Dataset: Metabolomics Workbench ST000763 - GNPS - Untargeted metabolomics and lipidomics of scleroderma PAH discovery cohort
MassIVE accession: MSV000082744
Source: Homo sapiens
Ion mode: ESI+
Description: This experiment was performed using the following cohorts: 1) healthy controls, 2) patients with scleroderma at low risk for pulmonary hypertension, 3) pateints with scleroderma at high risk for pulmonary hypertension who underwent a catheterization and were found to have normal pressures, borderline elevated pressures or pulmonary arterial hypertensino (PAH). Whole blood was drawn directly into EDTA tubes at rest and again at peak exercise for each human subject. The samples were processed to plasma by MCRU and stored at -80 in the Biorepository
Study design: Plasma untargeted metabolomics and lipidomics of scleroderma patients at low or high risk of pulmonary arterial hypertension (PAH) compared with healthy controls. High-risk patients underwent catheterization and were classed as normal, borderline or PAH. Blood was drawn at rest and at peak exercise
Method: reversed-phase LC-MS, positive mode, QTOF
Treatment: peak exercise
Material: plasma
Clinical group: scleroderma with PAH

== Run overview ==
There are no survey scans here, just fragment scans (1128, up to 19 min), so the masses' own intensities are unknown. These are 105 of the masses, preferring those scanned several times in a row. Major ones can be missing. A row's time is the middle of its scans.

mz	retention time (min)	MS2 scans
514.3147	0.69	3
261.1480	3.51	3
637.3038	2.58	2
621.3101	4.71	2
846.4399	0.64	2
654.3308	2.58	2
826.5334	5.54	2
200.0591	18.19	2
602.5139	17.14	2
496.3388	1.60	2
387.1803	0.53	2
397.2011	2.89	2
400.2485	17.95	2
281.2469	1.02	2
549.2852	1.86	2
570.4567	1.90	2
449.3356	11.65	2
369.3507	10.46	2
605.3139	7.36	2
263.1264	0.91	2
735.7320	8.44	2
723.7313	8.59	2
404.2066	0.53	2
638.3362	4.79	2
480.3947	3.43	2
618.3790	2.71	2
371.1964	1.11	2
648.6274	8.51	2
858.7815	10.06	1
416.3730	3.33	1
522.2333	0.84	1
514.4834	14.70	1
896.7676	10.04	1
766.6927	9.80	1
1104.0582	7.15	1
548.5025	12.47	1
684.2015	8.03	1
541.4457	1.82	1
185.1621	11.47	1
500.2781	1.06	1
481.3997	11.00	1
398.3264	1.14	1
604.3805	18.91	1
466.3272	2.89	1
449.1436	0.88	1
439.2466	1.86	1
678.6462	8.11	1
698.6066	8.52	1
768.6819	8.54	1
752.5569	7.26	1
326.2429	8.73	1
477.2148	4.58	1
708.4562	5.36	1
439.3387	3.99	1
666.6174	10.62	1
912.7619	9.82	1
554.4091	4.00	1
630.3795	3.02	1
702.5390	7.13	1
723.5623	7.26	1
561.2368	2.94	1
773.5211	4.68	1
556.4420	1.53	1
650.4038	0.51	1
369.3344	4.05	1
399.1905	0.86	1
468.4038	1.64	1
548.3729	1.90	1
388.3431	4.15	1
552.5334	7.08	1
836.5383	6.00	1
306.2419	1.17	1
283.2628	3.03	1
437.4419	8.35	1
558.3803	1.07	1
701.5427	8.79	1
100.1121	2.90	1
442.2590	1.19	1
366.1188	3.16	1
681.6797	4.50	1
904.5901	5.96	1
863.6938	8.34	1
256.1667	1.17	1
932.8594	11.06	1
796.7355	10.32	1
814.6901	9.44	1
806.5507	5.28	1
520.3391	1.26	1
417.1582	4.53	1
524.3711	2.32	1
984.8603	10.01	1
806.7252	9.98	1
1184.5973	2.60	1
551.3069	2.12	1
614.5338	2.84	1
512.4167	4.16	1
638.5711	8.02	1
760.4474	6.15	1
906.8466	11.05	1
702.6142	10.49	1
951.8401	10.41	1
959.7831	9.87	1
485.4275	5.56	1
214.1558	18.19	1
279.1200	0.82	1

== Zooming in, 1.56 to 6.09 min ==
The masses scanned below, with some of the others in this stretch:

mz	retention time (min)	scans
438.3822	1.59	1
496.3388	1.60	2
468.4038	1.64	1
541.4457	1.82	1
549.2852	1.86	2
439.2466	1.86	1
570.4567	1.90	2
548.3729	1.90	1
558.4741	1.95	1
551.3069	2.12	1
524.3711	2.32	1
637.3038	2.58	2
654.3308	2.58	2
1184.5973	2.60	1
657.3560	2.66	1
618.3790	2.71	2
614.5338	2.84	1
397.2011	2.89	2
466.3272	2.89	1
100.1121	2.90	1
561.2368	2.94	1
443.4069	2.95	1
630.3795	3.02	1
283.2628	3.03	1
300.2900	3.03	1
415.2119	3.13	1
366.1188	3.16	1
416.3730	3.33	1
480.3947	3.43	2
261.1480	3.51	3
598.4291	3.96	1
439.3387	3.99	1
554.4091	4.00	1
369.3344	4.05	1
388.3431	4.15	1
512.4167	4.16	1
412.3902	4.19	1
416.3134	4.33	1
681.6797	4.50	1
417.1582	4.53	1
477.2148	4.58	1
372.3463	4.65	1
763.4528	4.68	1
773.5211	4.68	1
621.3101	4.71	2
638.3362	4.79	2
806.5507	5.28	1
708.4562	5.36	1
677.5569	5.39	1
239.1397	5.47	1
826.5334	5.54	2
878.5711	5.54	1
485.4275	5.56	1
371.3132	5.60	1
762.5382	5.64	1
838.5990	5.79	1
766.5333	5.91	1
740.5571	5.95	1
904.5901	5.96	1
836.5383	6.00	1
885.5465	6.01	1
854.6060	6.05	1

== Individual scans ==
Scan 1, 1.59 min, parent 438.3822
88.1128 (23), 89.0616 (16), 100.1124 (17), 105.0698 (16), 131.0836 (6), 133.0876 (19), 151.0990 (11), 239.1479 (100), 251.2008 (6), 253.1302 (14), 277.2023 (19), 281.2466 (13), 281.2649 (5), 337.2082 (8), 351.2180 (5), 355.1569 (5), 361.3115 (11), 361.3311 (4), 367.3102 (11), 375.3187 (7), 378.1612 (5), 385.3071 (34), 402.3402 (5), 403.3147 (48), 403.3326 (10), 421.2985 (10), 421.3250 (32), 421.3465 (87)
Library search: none. Formula: undetermined. Fragments with one fitting formula: 105.0698 C8H9+, 100.1124 C6H14N+, 88.1128 C5H14N+.

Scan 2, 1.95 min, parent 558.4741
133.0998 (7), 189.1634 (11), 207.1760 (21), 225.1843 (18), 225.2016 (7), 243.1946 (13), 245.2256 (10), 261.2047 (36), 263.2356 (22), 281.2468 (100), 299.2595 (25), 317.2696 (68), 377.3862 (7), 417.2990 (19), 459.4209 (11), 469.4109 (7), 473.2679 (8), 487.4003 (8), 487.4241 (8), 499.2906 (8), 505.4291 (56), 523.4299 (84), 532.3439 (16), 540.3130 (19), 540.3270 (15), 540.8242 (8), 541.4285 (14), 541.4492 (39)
Tentative composition C32H64NO6+. (p = 0.89).
Peak formulas, by exact mass: 189.1634 C14H21+ | 225.1843 C14H25O2+ | 243.1946 C14H27O3+ | 245.2256 C18H29+ | 261.2047 C14H29O4+ | 263.2356 C18H31O+ | 281.2468 C18H33O2+ | 299.2595 C18H35O3+ | 317.2696 C18H37O4+ | 459.4209 C31H55O2+ | 487.4003 C28H55O6+ (loss of C4H9N) | 541.4492 C32H61O6+ (loss of NH3)

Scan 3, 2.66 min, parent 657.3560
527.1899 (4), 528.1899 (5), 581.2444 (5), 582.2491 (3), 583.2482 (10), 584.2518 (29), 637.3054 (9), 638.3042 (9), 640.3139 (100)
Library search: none. Ranked ion formulas (unconfirmed): C44H49O5+ 0.10.

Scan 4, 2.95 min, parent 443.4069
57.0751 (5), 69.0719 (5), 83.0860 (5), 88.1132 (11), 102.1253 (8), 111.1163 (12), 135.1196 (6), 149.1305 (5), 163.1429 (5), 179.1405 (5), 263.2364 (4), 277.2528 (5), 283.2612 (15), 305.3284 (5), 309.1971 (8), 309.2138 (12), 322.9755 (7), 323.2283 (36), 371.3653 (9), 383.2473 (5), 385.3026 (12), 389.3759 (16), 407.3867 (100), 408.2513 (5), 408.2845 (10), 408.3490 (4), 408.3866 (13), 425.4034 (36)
The ion is C27H55O4+. This scan alone may not settle the call. (p = 0.93).
Peak formulas, by exact mass: 83.0860 C6H11+ | 111.1163 C8H15+ | 283.2612 C18H35O2+ | 371.3653 C27H47+ | 389.3759 C27H49O+ (loss of 3 H2O) | 407.3867 C27H51O2+ (loss of 2 H2O)

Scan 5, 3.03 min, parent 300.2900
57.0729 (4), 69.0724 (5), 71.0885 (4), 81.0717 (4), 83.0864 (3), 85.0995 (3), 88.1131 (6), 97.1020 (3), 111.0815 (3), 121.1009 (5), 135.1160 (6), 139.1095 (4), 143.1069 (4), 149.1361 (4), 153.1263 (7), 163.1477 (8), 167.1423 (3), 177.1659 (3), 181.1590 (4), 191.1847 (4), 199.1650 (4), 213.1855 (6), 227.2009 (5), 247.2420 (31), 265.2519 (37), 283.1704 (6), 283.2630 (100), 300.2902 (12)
The ion is C18H38NO2+. (p = 1.00).
Peak formulas, by exact mass: 121.1009 C9H13+ | 135.1160 C10H15+ | 143.1069 C8H15O2+ | 153.1263 C10H17O+ | 163.1477 C12H19+ | 213.1855 C13H25O2+ (loss of C5H13N) | 227.2009 C14H27O2+ (loss of C4H11N) | 247.2420 C18H31+ (loss of 2 H2O + NH3) | 265.2519 C18H33O+ (loss of H2O + NH3) | 283.2630 C18H35O2+ (loss of NH3) | 300.2902 C18H38NO2+ (precursor)

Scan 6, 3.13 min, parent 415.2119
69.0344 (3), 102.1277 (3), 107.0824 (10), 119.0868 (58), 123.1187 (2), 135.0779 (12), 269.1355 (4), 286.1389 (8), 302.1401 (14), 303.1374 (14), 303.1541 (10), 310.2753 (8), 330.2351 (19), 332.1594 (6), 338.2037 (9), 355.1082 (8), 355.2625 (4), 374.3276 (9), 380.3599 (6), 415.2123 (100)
Tentative composition C24H31O6+. This scan alone may not settle the call.

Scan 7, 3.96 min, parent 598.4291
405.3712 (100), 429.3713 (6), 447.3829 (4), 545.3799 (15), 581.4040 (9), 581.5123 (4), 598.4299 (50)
C33H60NO8+; most likely C33H56O8 as [M+NH4]+. No structure assigned. (p = 0.95).
Candidates for C33H56O8 [M+NH4]+, with the chance of each: CCCCCCCCCCCCCCCCCCCCCc1cc(O)cc(OC2OC(C(=O)O)C(O)C(O)C2O)c1 (in silico) 0.21 | other 0.79
Peak formulas, by exact mass: 405.3712 C27H49O2+ | 429.3713 C29H49O2+ | 545.3799 C33H53O6+ (loss of 2 H2O + NH3) | 581.4040 C33H57O8+ (loss of NH3) | 598.4299 C33H60NO8+ (precursor)

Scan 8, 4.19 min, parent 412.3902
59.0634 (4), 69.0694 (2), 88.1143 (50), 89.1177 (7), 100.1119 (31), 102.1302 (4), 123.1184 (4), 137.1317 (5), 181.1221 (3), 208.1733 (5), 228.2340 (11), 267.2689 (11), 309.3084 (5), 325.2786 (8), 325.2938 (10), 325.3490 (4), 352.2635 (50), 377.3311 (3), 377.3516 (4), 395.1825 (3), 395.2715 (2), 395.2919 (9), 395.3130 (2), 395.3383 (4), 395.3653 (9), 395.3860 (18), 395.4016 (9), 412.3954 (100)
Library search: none. Formula: undetermined. Neutral losses: NH3 to 395.3653. Fragments with one fitting formula: 137.1317 C10H17+, 100.1119 C6H14N+.

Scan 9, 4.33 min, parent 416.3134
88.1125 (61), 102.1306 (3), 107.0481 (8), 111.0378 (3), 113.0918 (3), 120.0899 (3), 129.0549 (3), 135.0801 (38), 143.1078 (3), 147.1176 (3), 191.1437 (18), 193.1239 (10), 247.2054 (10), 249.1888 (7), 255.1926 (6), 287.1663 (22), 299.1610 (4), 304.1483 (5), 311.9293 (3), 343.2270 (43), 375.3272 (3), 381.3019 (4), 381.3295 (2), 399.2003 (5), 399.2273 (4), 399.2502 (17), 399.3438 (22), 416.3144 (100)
The ion is C26H42NO3+. (p = 0.93). Class: Benzene and substituted derivatives.
Peak formulas, by exact mass: 107.0481 C7H7O+ | 129.0549 C6H9O3+ | 135.0801 C9H11O+ | 147.1176 C11H15+ | 191.1437 C13H19O+ | 247.2054 C17H27O+ | 343.2270 C22H31O3+ (loss of C4H11N) | 416.3144 C26H42NO3+ (precursor)

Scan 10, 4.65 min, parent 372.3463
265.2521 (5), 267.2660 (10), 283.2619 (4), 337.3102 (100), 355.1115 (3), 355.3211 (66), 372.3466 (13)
C22H46NO3+; most likely C22H42O3 as [M+NH4]+. No structure assigned. (p = 0.94).
Peak formulas, by exact mass: 337.3102 C22H41O2+ (loss of H2O + NH3) | 355.3211 C22H43O3+ (loss of NH3) | 372.3466 C22H46NO3+ (precursor)

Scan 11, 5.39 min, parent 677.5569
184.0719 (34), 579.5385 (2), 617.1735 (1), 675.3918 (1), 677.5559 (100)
Lipid: SM 32:0;O2 (C37H77N2O6P, [M+H]+).
Peak formulas, by exact mass: 184.0719 C5H15NO4P+ | 677.5559 C37H78N2O6P+ (precursor)

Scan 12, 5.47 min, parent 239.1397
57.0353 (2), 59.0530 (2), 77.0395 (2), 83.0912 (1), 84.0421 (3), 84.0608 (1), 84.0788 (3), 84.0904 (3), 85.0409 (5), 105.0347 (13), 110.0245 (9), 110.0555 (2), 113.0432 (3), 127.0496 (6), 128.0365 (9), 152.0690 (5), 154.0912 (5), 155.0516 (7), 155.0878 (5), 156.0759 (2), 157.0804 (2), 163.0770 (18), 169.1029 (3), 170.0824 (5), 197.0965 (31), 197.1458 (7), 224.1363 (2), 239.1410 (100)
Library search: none. Formula: undetermined. Fragments with one fitting formula: 127.0496 C5H7N2O2+, 110.0245 C5H4NO2+, 77.0395 C6H5+.

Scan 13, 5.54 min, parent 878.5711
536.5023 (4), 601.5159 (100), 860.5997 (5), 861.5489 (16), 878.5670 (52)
Level 3: PI 36:3 | C45H81O13P | [M+NH4]+.
Peak formulas, by exact mass: 601.5159 C39H69O4+ | 861.5489 C45H82O13P+ (loss of NH3) | 878.5670 C45H85NO13P+ (precursor)

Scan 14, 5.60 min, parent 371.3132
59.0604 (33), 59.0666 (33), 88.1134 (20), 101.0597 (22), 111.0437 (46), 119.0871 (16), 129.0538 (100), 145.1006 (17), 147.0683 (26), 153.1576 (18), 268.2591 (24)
Tentative composition C22H43O4+. This scan alone may not settle the call. (p = 0.61).
Candidates for C22H42O4 [M+H]+, with the chance of each: Di(2-ethylhexyl) adipate, CCCCC(CC)COC(=O)CCCCC(=O)OCC(CC)CCCC 0.25 | Dioctyl adipate, CCCCCCCCOC(=O)CCCCC(=O)OCCCCCCCC 0.12 | other 0.63
Peak formulas, by exact mass: 101.0597 C5H9O2+ | 111.0437 C6H7O2+ | 129.0538 C6H9O3+ | 145.1006 C11H13+

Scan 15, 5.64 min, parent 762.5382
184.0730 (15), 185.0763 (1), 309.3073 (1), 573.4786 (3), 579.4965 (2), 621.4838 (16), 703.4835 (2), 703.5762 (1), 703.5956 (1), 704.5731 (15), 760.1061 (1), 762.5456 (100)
Level 3: PC O-36:7 | C44H76NO7P | [M+H]+.
Peak formulas, by exact mass: 184.0730 C5H15NO4P+ | 762.5456 C44H77NO7P+ (precursor)

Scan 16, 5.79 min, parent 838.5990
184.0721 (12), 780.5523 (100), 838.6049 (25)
Tentative composition C47H85NO9P+. This ion alone may not settle the call. (p = 0.51).
Peak formulas, by exact mass: 184.0721 C5H15NO4P+ | 780.5523 C44H79NO8P+ (loss of C3H6O) | 838.6049 C47H85NO9P+ (precursor)

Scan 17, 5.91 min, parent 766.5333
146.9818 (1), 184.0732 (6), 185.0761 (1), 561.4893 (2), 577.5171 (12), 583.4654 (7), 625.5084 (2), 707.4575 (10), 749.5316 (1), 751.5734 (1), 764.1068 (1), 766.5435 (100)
The ion is C41H78NNaO8P+. (p = 0.97). Class: Glycerophospholipids.
Peak formulas, by exact mass: 146.9818 C2H5NaO4P+ | 561.4893 C36H65O4+ | 707.4575 C38H69NaO8P+ (loss of C3H9N) | 766.5435 C41H78NNaO8P+ (precursor)

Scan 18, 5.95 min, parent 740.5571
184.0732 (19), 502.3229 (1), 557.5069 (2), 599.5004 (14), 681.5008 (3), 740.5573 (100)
Level 3: PC O-34:4 | C42H78NO7P | [M+H]+. Sum composition; the individual chains are not resolved.
Peak formulas, by exact mass: 184.0732 C5H15NO4P+ | 599.5004 C39H67O4+ | 740.5573 C42H79NO7P+ (precursor)

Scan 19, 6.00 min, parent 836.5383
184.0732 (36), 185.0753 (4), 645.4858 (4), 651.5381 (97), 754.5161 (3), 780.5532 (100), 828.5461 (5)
Level 3: PS 40:6 | C46H78NO10P | [M+H]+.
Peak formulas, by exact mass: 780.5532 C44H79NO8P+ (loss of C2O2)

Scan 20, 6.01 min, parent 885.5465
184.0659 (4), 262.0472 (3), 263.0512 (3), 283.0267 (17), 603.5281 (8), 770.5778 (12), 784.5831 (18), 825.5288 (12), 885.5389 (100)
Tentative composition C45H83NaO13P+. This scan alone may not settle the call.

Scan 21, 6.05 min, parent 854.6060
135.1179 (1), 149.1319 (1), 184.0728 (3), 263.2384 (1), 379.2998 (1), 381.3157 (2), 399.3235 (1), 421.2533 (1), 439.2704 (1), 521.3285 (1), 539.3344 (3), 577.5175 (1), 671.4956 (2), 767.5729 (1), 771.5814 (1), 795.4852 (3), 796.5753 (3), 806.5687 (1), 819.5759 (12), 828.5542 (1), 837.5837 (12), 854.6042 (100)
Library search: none. Formula: undetermined. Neutral losses: NH3 to 837.5837. Fragments with one fitting formula: 149.1319 C11H17+.

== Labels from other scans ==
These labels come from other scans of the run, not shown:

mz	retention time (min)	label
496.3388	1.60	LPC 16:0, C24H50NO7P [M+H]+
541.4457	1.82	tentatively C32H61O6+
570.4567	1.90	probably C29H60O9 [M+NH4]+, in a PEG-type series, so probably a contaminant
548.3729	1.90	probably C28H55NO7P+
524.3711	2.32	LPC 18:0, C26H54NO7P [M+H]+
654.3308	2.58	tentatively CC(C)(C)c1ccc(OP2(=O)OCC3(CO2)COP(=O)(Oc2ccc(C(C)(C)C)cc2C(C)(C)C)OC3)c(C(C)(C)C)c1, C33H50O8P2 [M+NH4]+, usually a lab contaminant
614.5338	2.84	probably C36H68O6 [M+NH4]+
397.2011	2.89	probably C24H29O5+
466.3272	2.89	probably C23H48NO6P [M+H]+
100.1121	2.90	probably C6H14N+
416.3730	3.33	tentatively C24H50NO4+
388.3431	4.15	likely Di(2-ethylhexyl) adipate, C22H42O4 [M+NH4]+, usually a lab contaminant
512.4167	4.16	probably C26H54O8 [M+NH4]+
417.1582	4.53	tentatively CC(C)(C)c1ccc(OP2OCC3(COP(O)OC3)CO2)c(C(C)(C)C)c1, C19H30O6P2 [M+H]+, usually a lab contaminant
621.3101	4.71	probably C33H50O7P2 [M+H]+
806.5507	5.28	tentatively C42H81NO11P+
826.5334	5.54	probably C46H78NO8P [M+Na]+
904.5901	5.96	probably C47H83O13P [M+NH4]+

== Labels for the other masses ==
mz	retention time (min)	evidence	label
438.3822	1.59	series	probably a PEG-type polymer or detergent, in a series with steps of C2H4O
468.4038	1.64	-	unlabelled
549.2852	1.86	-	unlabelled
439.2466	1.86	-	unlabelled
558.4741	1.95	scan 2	tentatively C32H64NO6+
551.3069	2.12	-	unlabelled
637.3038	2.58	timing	probably [M+H]+ of the molecule that gives 654.3308 (C33H50O8P2), usually a lab contaminant
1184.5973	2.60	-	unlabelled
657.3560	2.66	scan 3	unlabelled
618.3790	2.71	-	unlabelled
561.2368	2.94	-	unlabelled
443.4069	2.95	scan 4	probably C27H55O4+
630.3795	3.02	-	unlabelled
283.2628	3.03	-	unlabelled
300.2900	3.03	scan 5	C18H38NO2+
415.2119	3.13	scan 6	tentatively C24H31O6+
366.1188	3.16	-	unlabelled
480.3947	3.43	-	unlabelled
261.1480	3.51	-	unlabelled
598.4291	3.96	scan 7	probably C33H56O8 [M+NH4]+
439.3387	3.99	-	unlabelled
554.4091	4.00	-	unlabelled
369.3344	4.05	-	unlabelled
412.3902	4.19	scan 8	unlabelled
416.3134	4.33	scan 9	C26H42NO3+
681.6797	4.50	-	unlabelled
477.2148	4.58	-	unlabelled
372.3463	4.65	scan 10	probably C22H42O3 [M+NH4]+
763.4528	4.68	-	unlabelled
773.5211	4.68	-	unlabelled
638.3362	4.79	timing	probably [M+NH4]+ of the molecule that gives 621.3101 (C33H50O7P2)
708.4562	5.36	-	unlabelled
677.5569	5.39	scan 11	SM 32:0;O2, C37H77N2O6P [M+H]+
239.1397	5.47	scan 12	unlabelled
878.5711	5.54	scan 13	PI 36:3, C45H81O13P [M+NH4]+
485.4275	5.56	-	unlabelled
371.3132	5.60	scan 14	tentatively C22H43O4+
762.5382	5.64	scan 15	PC O-36:7, C44H76NO7P [M+H]+
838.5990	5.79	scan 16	tentatively C47H85NO9P+
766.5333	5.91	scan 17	C41H78NNaO8P+
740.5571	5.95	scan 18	PC O-34:4, C42H78NO7P [M+H]+
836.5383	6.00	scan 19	PS 40:6, C46H78NO10P [M+H]+
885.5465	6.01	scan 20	tentatively C45H83NaO13P+
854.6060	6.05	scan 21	unlabelled

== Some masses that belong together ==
- At 2.58 min, 2 masses probably come from one molecule, tentatively CC(C)(C)c1ccc(OP2(=O)OCC3(CO2)COP(=O)(Oc2ccc(C(C)(C)C)cc2C(C)(C)C)OC3)c(C(C)(C)C)c1 (C33H50O8P2), usually a lab contaminant: 654.3308 [M+NH4]+ and 637.3038 [M+H]+.
- At 4.71 min, 2 masses probably come from one molecule, C33H50O7P2: 621.3101 [M+H]+ and 638.3362 [M+NH4]+.